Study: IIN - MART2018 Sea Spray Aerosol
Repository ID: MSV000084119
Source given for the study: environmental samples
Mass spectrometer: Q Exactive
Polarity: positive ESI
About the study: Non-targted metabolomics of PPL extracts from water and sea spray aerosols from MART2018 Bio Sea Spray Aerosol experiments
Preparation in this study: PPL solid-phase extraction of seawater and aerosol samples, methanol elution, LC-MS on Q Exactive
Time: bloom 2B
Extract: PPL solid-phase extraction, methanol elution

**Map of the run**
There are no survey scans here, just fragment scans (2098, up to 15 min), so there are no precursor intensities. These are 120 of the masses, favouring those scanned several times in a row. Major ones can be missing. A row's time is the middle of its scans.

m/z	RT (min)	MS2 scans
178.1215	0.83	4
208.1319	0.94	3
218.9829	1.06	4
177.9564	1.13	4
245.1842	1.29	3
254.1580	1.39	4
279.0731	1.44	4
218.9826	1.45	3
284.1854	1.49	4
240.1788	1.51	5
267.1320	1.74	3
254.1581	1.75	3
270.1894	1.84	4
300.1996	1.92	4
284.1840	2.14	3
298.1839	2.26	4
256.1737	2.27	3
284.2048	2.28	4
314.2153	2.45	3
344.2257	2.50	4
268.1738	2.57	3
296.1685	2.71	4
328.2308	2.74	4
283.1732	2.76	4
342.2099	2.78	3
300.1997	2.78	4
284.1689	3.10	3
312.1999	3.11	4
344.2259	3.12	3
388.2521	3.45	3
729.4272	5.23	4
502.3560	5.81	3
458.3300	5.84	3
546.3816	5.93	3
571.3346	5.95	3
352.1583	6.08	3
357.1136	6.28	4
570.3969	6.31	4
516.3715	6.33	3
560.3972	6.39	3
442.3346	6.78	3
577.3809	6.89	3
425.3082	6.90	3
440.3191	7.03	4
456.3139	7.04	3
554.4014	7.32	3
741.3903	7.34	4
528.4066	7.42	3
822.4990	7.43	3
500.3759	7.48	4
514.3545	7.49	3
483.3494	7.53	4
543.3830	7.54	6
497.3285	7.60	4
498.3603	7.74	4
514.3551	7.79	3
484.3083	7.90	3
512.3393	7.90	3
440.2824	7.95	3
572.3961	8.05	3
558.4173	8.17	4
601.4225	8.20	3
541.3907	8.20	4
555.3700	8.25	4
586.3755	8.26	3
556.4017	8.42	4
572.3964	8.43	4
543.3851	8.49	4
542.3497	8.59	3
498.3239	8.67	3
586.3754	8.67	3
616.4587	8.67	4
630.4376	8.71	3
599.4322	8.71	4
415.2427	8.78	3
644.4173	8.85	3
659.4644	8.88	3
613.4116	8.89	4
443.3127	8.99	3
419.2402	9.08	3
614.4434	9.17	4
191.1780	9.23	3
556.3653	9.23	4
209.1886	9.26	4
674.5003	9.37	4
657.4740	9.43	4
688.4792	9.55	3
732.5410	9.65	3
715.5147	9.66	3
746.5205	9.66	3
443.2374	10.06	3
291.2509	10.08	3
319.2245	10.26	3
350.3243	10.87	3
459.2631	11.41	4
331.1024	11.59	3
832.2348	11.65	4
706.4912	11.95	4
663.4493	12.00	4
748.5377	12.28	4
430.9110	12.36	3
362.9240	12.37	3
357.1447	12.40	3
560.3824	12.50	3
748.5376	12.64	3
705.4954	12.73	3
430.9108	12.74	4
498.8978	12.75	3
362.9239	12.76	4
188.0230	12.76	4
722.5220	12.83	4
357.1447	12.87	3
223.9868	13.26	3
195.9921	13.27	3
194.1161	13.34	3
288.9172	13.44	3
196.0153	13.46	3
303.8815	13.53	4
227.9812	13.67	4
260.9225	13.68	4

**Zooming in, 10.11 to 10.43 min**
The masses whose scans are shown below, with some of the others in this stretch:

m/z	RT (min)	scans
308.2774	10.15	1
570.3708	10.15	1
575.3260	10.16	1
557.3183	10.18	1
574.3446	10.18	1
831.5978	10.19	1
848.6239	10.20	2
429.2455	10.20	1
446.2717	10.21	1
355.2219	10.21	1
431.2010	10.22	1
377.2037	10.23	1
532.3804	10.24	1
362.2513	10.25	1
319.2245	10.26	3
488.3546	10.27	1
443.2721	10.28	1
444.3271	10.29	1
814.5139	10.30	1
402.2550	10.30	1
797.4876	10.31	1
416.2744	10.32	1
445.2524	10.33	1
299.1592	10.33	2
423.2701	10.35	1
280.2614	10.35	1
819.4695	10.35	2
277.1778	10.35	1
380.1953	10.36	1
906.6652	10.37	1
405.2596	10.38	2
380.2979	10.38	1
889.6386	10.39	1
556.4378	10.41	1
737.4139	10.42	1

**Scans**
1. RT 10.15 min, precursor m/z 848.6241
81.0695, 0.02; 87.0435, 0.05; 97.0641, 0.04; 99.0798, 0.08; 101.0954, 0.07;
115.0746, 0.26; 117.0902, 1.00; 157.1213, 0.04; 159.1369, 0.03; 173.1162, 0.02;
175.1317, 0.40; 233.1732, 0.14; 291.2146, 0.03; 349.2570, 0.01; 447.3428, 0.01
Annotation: [M+NH4]+ of C42H86O15, probably CC(O)COC(C)COC(C)COC(C)COC(C)COC(C)COC(C)COC(C)COC(C)COC(C)COC(C)COC(C)COC(C)COC(C)CO.
Annotated peaks:
- 87.0435 C4H7O2+
- 99.0798 C6H11O+
- 101.0954 C6H13O+
- 115.0746 C6H11O2+
- 117.0902 C6H13O2+
- 157.1213 C9H17O2+
- 175.1317 C9H19O3+
- 233.1732 C12H25O4+
Candidates for C42H86O15 [M+NH4]+, with the chance of each:
- CC(O)COC(C)COC(C)COC(C)COC(C)COC(C)COC(C)COC(C)COC(C)COC(C)COC(C)COC(C)COC(C)COC(C)CO: 0.78
- something else: 0.22

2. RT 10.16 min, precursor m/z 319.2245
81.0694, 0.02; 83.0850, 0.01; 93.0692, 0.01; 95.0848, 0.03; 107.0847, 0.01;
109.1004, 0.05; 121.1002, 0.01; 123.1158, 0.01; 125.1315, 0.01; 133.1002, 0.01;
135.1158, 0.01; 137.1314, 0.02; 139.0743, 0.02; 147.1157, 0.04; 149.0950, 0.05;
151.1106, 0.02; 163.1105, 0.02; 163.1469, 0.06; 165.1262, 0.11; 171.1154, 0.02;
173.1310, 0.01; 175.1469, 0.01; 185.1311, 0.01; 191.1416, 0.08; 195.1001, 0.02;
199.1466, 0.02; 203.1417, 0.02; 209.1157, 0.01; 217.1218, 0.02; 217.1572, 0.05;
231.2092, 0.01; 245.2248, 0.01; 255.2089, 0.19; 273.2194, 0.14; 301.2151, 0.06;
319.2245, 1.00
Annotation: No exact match. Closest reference: 7-hydroxy-1,4a-dimethyl-9-oxo-7-propan-2-yl-2,3,4,4b,5,6,10,10a-octahydrophenanthrene-1-carboxylic acid, CC(C)C1(O)C=C2C(=O)CC3C(C)(C(=O)O)CCCC3(C)C2CC1 ([M+H-H2O]+ 317.2111), shifted by +2.0157 (+H2). That gives C20H31O3+. The formula is firmer than the structure.
Annotated peaks:
- 81.0694 C6H9+
- 83.0850 C6H11+
- 93.0692 C7H9+
- 95.0848 C7H11+
- 107.0847 C8H11+
- 109.1004 C8H13+
- 121.1002 C9H13+
- 123.1158 C9H15+
- 125.1315 C9H17+
- 133.1002 C10H13+
- 135.1158 C10H15+
- 137.1314 C10H17+
- 139.0743 C8H11O2+
- 147.1157 C11H15+
- 149.0950 C10H13O+
- 151.1106 C10H15O+
- 163.1105 C11H15O+
- 163.1469 C12H19+
- 165.1262 C11H17O+
- 173.1310 C13H17+
- 175.1469 C13H19+
- 191.1416 C13H19O+
- 199.1466 C15H19+
- 203.1417 C14H19O+
- 217.1572 C15H21O+
- 231.2092 C17H27+ (loss of C3H4O3)
- 245.2248 C18H29+ (loss of C2H2O3)
- 255.2089 C19H27+ (loss of CH2O2 + H2O)
- 273.2194 C19H29O+ (loss of CH2O2)
- 301.2151 C20H29O2+ (loss of H2O)
- 319.2245 C20H31O3+ precursor

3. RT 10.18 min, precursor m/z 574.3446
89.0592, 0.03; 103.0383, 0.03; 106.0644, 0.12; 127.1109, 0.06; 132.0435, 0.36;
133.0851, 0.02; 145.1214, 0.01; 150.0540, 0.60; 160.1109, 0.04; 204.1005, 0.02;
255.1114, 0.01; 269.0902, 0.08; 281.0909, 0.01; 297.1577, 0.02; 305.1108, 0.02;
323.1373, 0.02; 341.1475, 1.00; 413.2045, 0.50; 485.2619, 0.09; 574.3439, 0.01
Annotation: Composition C31H48N3O7+; not identified further. This ion alone may not settle the call.
Annotated peaks:
- 106.0644 C7H8N+
- 127.1109 C8H15O+
- 132.0435 C8H6NO+
- 150.0540 C8H8NO2+
- 269.0902 C15H13N2O3+
- 341.1475 C19H21N2O4+
- 413.2045 C23H29N2O5+
- 485.2619 C27H37N2O6+ (loss of C4H11NO)
- 574.3439 C31H48N3O7+ precursor

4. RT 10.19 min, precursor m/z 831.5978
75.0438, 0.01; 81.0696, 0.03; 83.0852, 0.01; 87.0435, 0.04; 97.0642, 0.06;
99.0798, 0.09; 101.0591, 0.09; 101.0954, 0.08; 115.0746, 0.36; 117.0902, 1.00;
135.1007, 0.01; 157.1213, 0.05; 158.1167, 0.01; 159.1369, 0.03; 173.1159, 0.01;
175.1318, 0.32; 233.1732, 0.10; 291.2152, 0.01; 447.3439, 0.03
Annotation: Appears at about the same time as scan 1, and the two masses fit one molecule, C42H86O15, as [M+NH4]+ there and [M+H]+ here. [M+H]+ of C42H86O15, probably CC(O)COC(C)COC(C)COC(C)COC(C)COC(C)COC(C)COC(C)COC(C)COC(C)COC(C)COC(C)COC(C)COC(C)CO.
Annotated peaks:
- 87.0435 C4H7O2+
- 97.0642 C6H9O+
- 99.0798 C6H11O+
- 101.0591 C5H9O2+
- 101.0954 C6H13O+
- 115.0746 C6H11O2+
- 117.0902 C6H13O2+
- 157.1213 C9H17O2+
- 175.1318 C9H19O3+
- 233.1732 C12H25O4+
Candidates for C42H86O15 [M+H]+, with the chance of each:
- CC(O)COC(C)COC(C)COC(C)COC(C)COC(C)COC(C)COC(C)COC(C)COC(C)COC(C)COC(C)COC(C)COC(C)CO: 0.74
- OCCCOCCCOCCCOCCCOCCCOCCCOCCCOCCCOCCCOCCCOCCCOCCCOCCCOCCCO: 0.03
- something else: 0.23

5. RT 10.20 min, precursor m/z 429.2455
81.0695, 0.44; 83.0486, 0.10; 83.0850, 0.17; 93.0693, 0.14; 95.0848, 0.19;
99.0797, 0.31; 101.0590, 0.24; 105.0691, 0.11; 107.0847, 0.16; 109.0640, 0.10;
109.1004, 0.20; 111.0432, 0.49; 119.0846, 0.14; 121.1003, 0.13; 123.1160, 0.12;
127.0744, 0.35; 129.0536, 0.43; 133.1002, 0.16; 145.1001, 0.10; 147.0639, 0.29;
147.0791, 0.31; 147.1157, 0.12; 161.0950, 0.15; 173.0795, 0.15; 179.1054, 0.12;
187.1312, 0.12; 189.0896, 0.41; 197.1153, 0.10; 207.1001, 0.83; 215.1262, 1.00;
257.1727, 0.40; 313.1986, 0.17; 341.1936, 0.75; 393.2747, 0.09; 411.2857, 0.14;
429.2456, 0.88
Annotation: Ion formula probably C22H37O8+.
Annotated peaks:
- 81.0695 C6H9+
- 83.0486 C5H7O+
- 83.0850 C6H11+
- 93.0693 C7H9+
- 95.0848 C7H11+
- 99.0797 C6H11O+
- 101.0590 C5H9O2+
- 105.0691 C8H9+
- 107.0847 C8H11+
- 109.0640 C7H9O+
- 109.1004 C8H13+
- 111.0432 C6H7O2+
- 119.0846 C9H11+
- 121.1003 C9H13+
- 123.1160 C9H15+
- 127.0744 C7H11O2+
- 129.0536 C6H9O3+
- 133.1002 C10H13+
- 145.1001 C11H13+
- 147.0639 C6H11O4+
- 147.0791 C10H11O+
- 147.1157 C11H15+
- 161.0950 C11H13O+
- 173.0795 C8H13O4+
- 179.1054 C11H15O2+
- 187.1312 C10H19O3+
- 189.0896 C12H13O2+
- 197.1153 C11H17O3+
- 207.1001 C12H15O3+
- 215.1262 C11H19O4+
- 257.1727 C14H25O4+
- 313.1986 C17H29O5+
- 341.1936 C18H29O6+ (loss of C4H8O2)
- 429.2456 C22H37O8+ precursor

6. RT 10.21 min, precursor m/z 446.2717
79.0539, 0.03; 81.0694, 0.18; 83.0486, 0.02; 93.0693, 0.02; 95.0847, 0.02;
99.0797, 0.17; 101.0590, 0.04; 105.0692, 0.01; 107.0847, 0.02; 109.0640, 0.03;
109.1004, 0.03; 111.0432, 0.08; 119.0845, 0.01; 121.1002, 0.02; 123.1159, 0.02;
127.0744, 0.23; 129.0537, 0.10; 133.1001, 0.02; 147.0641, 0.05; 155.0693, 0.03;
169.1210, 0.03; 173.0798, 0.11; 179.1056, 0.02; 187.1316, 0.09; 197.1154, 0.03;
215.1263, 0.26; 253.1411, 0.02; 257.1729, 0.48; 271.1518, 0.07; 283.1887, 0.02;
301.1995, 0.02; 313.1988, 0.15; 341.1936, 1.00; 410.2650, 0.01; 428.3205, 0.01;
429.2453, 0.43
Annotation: C22H40NO8+; most likely C22H36O8 as [M+NH4]+. No structure assigned. Likely class: Carboxylic acids and derivatives.
Annotated peaks:
- 81.0694 C6H9+
- 99.0797 C6H11O+
- 111.0432 C6H7O2+
- 127.0744 C7H11O2+
- 129.0537 C6H9O3+
- 147.0641 C6H11O4+
- 173.0798 C8H13O4+
- 187.1316 C10H19O3+
- 215.1263 C11H19O4+
- 257.1729 C14H25O4+
- 271.1518 C14H23O5+
- 313.1988 C17H29O5+
- 341.1936 C18H29O6+
- 429.2453 C22H37O8+ (loss of NH3)

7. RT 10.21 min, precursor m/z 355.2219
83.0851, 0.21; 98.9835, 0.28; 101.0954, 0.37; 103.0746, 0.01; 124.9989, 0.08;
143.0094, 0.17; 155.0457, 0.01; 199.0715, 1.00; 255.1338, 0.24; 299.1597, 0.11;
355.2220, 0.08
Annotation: C16H36O6P+; most likely C16H35O6P as [M+H]+. No structure assigned.
Annotated peaks:
- 83.0851 C6H11+
- 98.9835 H4O4P+
- 101.0954 C6H13O+
- 124.9989 C2H6O4P+
- 143.0094 C2H8O5P+
- 199.0715 C6H16O5P+
- 255.1338 C10H24O5P+
- 299.1597 C12H28O6P+ (loss of C4H8)
- 355.2220 C16H36O6P+ precursor
Candidates for C16H35O6P [M+H]+, with the chance of each:
- CCCCOCCOP(=O)(OCCCC)OCCOCCCC (in silico): 0.22
- something else: 0.78

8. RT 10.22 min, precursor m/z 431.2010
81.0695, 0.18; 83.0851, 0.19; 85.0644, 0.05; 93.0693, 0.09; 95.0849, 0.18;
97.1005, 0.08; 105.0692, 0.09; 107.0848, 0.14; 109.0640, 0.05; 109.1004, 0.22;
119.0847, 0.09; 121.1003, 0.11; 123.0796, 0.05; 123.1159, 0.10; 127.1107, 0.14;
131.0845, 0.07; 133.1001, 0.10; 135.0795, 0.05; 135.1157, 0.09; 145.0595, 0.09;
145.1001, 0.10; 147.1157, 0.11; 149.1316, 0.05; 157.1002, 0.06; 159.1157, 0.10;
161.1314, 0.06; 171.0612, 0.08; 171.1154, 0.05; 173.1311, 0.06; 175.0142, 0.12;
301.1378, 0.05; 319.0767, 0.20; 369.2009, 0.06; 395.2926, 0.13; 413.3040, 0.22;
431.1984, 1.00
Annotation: Fragments with one fitting formula: 173.1311 C13H17+, 171.1154 C13H15+, 161.1314 C12H17+, 159.1157 C12H15+, 157.1002 C12H13+, 149.1316 C11H17+, 147.1157 C11H15+, 145.1001 C11H13+, 145.0595 C5H9N2O3+, 135.1157 C10H15+, 135.0795 C9H11O+, 133.1001 C10H13+, 131.0845 C10H11+, 127.1107 C8H15O+, 123.1159 C9H15+, 123.0796 C8H11O+, 121.1003 C9H13+, 119.0847 C9H11+, 109.1004 C8H13+, 109.0640 C7H9O+, 107.0848 C8H11+, 105.0692 C8H9+, 97.1005 C7H13+, 95.0849 C7H11+, 93.0693 C7H9+, 85.0644 C5H9O+, 83.0851 C6H11+, 81.0695 C6H9+.

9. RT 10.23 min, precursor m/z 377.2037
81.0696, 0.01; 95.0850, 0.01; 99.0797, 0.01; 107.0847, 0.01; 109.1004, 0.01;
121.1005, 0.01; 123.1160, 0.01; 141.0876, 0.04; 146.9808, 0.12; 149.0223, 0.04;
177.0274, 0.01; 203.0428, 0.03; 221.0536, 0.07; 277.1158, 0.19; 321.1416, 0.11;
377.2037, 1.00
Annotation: Elutes with scan 7, and the two masses fit one molecule, C16H35O6P, as [M+H]+ there and [M+Na]+ here. That would make the ion C16H35NaO6P+.
Annotated peaks:
- 81.0696 C6H9+
- 99.0797 C6H11O+
- 109.1004 C8H13+
- 141.0876 C6H14NaO2+
- 146.9808 C2H5NaO4P+
- 203.0428 C6H13NaO4P+
- 221.0536 C6H15NaO5P+
- 277.1158 C10H23NaO5P+
- 321.1416 C12H27NaO6P+ (loss of C4H8)
- 377.2037 C16H35NaO6P+ precursor
Candidates for C16H35O6P [M+Na]+, with the chance of each:
- CCCCOCCOP(=O)(OCCCC)OCCOCCCC (in silico): 0.22
- something else: 0.78

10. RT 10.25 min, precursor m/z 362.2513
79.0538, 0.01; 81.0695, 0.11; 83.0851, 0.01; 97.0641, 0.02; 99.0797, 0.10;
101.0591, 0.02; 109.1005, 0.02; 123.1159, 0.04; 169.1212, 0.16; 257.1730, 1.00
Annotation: Ion formula probably C18H36NO6+.
Annotated peaks:
- 81.0695 C6H9+
- 99.0797 C6H11O+
- 169.1212 C10H17O2+
- 257.1730 C14H25O4+

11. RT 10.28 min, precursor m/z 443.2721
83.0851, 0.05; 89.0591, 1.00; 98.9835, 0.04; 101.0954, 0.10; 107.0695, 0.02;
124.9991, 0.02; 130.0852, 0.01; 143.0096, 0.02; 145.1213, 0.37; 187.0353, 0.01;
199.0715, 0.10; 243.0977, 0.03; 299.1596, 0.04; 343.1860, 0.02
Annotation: C20H44O8P+; most likely C20H43O8P as [M+H]+. No structure assigned. Likely class: Organic phosphoric acids and derivatives.
Annotated peaks:
- 83.0851 C6H11+
- 89.0591 C4H9O2+
- 101.0954 C6H13O+
- 145.1213 C8H17O2+
- 199.0715 C6H16O5P+
Candidates for C20H43O8P [M+H]+, with the chance of each:
- CCCCOCCOCCOP(=O)(OCCOCCCC)OCCOCCCC (in silico): 0.09
- CCCCOCCOCCOP(=O)(OCCCC)OCCOCCOCCCC (in silico): 0.08
- something else: 0.83

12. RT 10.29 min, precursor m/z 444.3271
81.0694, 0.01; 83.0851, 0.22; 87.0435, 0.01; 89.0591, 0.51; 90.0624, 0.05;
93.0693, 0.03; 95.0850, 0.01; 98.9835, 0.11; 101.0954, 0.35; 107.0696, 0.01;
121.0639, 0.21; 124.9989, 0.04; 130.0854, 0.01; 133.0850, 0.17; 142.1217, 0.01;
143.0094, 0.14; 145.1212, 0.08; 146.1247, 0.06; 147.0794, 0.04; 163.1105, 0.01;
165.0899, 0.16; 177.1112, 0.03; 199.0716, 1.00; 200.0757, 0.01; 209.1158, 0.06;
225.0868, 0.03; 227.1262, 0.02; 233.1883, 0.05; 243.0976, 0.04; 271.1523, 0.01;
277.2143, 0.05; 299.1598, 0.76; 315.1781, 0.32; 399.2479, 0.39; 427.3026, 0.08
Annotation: Composition C24H46NO6+; not identified further. Much of the strong signal is not assigned to this ion.

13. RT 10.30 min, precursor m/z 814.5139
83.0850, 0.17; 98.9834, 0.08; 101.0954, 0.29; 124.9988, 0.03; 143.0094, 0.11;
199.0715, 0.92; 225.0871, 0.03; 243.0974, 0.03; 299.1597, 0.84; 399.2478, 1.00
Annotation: [2M+NH4]+ of C18H39O7P, probably Tri(butoxyethyl)phosphate, CCCCOCCOP(=O)(OCCOCCCC)OCCOCCCC. This ion alone may not settle the call.
Annotated peaks:
- 83.0850 C6H11+
- 98.9834 H4O4P+
- 101.0954 C6H13O+ (piece *CCOCCCC)
- 143.0094 C2H8O5P+
- 199.0715 C6H16O5P+
- 299.1597 C12H28O6P+ (piece *OP(=O)(OCCOCCCC)OCCOCCCC)
- 399.2478 C18H40O7P+

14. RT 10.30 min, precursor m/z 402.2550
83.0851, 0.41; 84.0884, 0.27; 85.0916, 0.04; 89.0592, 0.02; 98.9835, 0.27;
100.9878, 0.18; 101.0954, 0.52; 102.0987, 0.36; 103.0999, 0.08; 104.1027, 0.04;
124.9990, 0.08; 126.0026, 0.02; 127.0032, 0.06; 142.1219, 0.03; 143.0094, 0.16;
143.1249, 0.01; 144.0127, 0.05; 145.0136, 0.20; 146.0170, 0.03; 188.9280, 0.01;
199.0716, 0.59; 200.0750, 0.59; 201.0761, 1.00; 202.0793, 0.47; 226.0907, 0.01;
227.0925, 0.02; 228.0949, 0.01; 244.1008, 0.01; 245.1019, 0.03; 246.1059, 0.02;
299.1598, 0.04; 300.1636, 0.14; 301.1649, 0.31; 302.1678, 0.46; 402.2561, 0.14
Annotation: Fragments with one fitting formula: 101.0954 C6H13O+, 83.0851 C6H11+.

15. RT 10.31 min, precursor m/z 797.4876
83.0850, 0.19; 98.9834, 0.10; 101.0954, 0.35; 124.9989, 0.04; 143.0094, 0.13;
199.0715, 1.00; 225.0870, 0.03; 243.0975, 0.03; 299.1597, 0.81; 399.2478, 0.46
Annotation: Comes out with scan 13, and the two masses fit one molecule, C18H39O7P, as [2M+NH4]+ there and [2M+H]+ here. So this ion is probably C36H79O14P2+.
Annotated peaks:
- 83.0850 C6H11+
- 98.9834 H4O4P+
- 101.0954 C6H13O+
- 143.0094 C2H8O5P+
- 199.0715 C6H16O5P+
- 299.1597 C12H28O6P+
- 399.2478 C18H40O7P+

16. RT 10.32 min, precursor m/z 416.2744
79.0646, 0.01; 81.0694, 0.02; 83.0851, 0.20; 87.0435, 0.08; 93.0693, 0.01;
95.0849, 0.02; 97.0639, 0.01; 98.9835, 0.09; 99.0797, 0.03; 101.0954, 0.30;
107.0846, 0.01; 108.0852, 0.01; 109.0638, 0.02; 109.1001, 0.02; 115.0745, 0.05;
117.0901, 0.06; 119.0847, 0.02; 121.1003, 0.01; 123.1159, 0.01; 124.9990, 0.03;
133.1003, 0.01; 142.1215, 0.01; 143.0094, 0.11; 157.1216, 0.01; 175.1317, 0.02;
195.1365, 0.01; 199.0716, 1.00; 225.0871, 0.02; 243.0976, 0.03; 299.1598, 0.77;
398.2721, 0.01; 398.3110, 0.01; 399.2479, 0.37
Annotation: Comes out with scan 13, and together they fit one molecule, C18H39O7P, as [2M+NH4]+ there and [M+NH4]+ here. Likely Tri(butoxyethyl)phosphate, CCCCOCCOP(=O)(OCCOCCCC)OCCOCCCC or a close isomer (C18H39O7P, [M+NH4]+).
Annotated peaks:
- 83.0851 C6H11+
- 87.0435 C4H7O2+
- 98.9835 H4O4P+
- 101.0954 C6H13O+
- 115.0745 C6H11O2+
- 117.0901 C6H13O2+
- 143.0094 C2H8O5P+
- 199.0716 C6H16O5P+
- 299.1598 C12H28O6P+
- 399.2479 C18H40O7P+ (loss of NH3)
Candidates for C18H39O7P [M+NH4]+, with the chance of each:
- Tri(butoxyethyl)phosphate, CCCCOCCOP(=O)(OCCOCCCC)OCCOCCCC: 0.40
- tris[2-(2-methylpropoxy)ethyl] phosphate, CC(C)COCCOP(=O)(OCCOCC(C)C)OCCOCC(C)C: 0.05
- something else: 0.55

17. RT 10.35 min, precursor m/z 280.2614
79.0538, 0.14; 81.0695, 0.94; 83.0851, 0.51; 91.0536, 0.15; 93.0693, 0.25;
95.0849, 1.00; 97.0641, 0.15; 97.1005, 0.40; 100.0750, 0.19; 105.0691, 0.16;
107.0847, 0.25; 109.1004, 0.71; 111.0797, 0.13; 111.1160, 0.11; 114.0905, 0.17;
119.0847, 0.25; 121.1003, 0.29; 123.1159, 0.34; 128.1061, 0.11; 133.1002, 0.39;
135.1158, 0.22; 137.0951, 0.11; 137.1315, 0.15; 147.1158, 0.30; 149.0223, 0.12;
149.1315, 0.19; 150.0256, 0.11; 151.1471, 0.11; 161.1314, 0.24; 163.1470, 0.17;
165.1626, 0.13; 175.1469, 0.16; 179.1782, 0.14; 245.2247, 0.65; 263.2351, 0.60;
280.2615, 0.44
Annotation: Composition C18H34NO+; not identified further. Likely class: Fatty Acyls.
Annotated peaks:
- 79.0538 C6H7+
- 81.0695 C6H9+
- 83.0851 C6H11+
- 91.0536 C7H7+
- 93.0693 C7H9+
- 95.0849 C7H11+
- 97.0641 C6H9O+
- 97.1005 C7H13+
- 100.0750 C5H10NO+
- 105.0691 C8H9+
- 107.0847 C8H11+
- 109.1004 C8H13+
- 111.0797 C7H11O+
- 111.1160 C8H15+
- 114.0905 C6H12NO+
- 119.0847 C9H11+
- 121.1003 C9H13+
- 123.1159 C9H15+
- 128.1061 C7H14NO+
- 133.1002 C10H13+
- 135.1158 C10H15+
- 137.0951 C9H13O+
- 137.1315 C10H17+
- 147.1158 C11H15+
- 149.1315 C11H17+
- 151.1471 C11H19+
- 163.1470 C12H19+
- 165.1626 C12H21+
- 179.1782 C13H23+
- 245.2247 C18H29+ (loss of H2O + NH3)
- 263.2351 C18H31O+ (loss of NH3)
- 280.2615 C18H34NO+ precursor

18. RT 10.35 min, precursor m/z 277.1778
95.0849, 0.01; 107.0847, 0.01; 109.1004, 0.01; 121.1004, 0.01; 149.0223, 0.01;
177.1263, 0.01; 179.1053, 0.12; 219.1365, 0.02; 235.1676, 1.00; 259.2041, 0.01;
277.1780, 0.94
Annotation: Composition C17H25O3+; not identified further.
Annotated peaks:
- 179.1053 C11H15O2+ (loss of C6H10O)
- 235.1676 C15H23O2+ (loss of C2H2O)
- 277.1780 C17H25O3+ precursor

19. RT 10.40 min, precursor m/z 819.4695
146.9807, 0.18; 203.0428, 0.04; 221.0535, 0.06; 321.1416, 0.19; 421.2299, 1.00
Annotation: Comes out with scan 13, and together they fit one molecule, C18H39O7P, as [2M+NH4]+ there and [2M+Na]+ here. So this ion is probably C36H78NaO14P2+.
Annotated peaks:
- 221.0535 C6H15NaO5P+
- 321.1416 C12H27NaO6P+
- 421.2299 C18H39NaO7P+

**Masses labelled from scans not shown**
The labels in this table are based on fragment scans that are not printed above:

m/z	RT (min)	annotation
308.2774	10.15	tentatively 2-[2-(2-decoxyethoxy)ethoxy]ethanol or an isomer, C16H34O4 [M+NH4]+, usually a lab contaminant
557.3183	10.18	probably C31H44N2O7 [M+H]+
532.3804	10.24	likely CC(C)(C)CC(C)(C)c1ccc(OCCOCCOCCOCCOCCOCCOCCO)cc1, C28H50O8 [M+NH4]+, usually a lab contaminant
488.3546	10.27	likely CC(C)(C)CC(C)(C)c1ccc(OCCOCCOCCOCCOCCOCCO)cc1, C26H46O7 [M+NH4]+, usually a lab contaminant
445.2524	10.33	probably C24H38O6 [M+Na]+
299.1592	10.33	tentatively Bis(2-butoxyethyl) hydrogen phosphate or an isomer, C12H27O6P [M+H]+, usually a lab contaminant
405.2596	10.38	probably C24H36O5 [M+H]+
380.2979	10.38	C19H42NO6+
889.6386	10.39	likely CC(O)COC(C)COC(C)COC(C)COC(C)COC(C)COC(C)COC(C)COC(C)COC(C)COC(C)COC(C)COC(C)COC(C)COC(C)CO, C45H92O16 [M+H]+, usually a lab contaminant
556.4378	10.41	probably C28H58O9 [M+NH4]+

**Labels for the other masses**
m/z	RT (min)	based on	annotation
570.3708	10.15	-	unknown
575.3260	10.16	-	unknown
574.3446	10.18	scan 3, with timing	probably [M+NH4]+ of the molecule that gives 557.3183 (C31H44N2O7)
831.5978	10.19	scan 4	likely CC(O)COC(C)COC(C)COC(C)COC(C)COC(C)COC(C)COC(C)COC(C)COC(C)COC(C)COC(C)COC(C)COC(C)CO, C42H86O15 [M+H]+, usually a lab contaminant
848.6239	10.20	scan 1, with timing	probably [M+NH4]+ of the molecule that gives 831.5978 (C42H86O15), usually a lab contaminant
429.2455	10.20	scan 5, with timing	probably [M+H]+ of the molecule that gives 446.2717 (C22H36O8)
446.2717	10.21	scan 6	probably C22H36O8 [M+NH4]+
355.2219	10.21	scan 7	probably C16H35O6P [M+H]+
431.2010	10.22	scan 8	unknown
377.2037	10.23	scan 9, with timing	probably [M+Na]+ of the molecule that gives 355.2219 (C16H35O6P)
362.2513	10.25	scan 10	tentatively C18H36NO6+
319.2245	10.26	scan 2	C20H31O3+
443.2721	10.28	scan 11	probably C20H43O8P [M+H]+
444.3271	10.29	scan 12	probably C24H46NO6+ (the spectrum may be mixed)
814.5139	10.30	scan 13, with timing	probably [2M+NH4]+ of the molecule that gives 416.2744 (likely Tri(butoxyethyl)phosphate or an isomer), usually a lab contaminant
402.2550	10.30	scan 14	unknown
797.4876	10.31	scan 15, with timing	probably [2M+H]+ of the molecule that gives 416.2744 (likely Tri(butoxyethyl)phosphate or an isomer), usually a lab contaminant
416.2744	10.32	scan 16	likely Tri(butoxyethyl)phosphate or an isomer, C18H39O7P [M+NH4]+, usually a lab contaminant
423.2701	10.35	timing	probably [M+H]+ of the molecule that gives 445.2524 (C24H38O6)
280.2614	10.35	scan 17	C18H34NO+
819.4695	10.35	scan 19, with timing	probably [2M+Na]+ of the molecule that gives 416.2744 (likely Tri(butoxyethyl)phosphate or an isomer), usually a lab contaminant
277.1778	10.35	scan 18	C17H25O3+
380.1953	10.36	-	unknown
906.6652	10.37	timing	probably [M+NH4]+ of the molecule that gives 889.6386 (C45H92O16), usually a lab contaminant
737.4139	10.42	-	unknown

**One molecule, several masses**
- At 10.18 min, 2 masses probably come from one molecule, C31H44N2O7: 557.3183 [M+H]+ and 574.3446 [M+NH4]+.
- At 10.19 min, 2 masses probably come from one molecule, likely CC(O)COC(C)COC(C)COC(C)COC(C)COC(C)COC(C)COC(C)COC(C)COC(C)COC(C)COC(C)COC(C)COC(C)CO (C42H86O15), usually a lab contaminant: 831.5978 [M+H]+ and 848.6239 [M+NH4]+.
- At 10.21 min, 2 masses probably come from one molecule, C22H36O8: 446.2717 [M+NH4]+ and 429.2455 [M+H]+.
- At 10.21 min, 2 masses probably come from one molecule, C16H35O6P: 355.2219 [M+H]+ and 377.2037 [M+Na]+.
- At 10.32 min, 4 masses probably come from one molecule, likely Tri(butoxyethyl)phosphate or an isomer (C18H39O7P), usually a lab contaminant: 416.2744 [M+NH4]+, 797.4876 [2M+H]+, 819.4695 [2M+Na]+ and 814.5139 [2M+NH4]+.
- At 10.33 min, 2 masses probably come from one molecule, C24H38O6: 445.2524 [M+Na]+ and 423.2701 [M+H]+.
- At 10.39 min, 2 masses probably come from one molecule, likely CC(O)COC(C)COC(C)COC(C)COC(C)COC(C)COC(C)COC(C)COC(C)COC(C)COC(C)COC(C)COC(C)COC(C)COC(C)CO (C45H92O16), usually a lab contaminant: 889.6386 [M+H]+ and 906.6652 [M+NH4]+.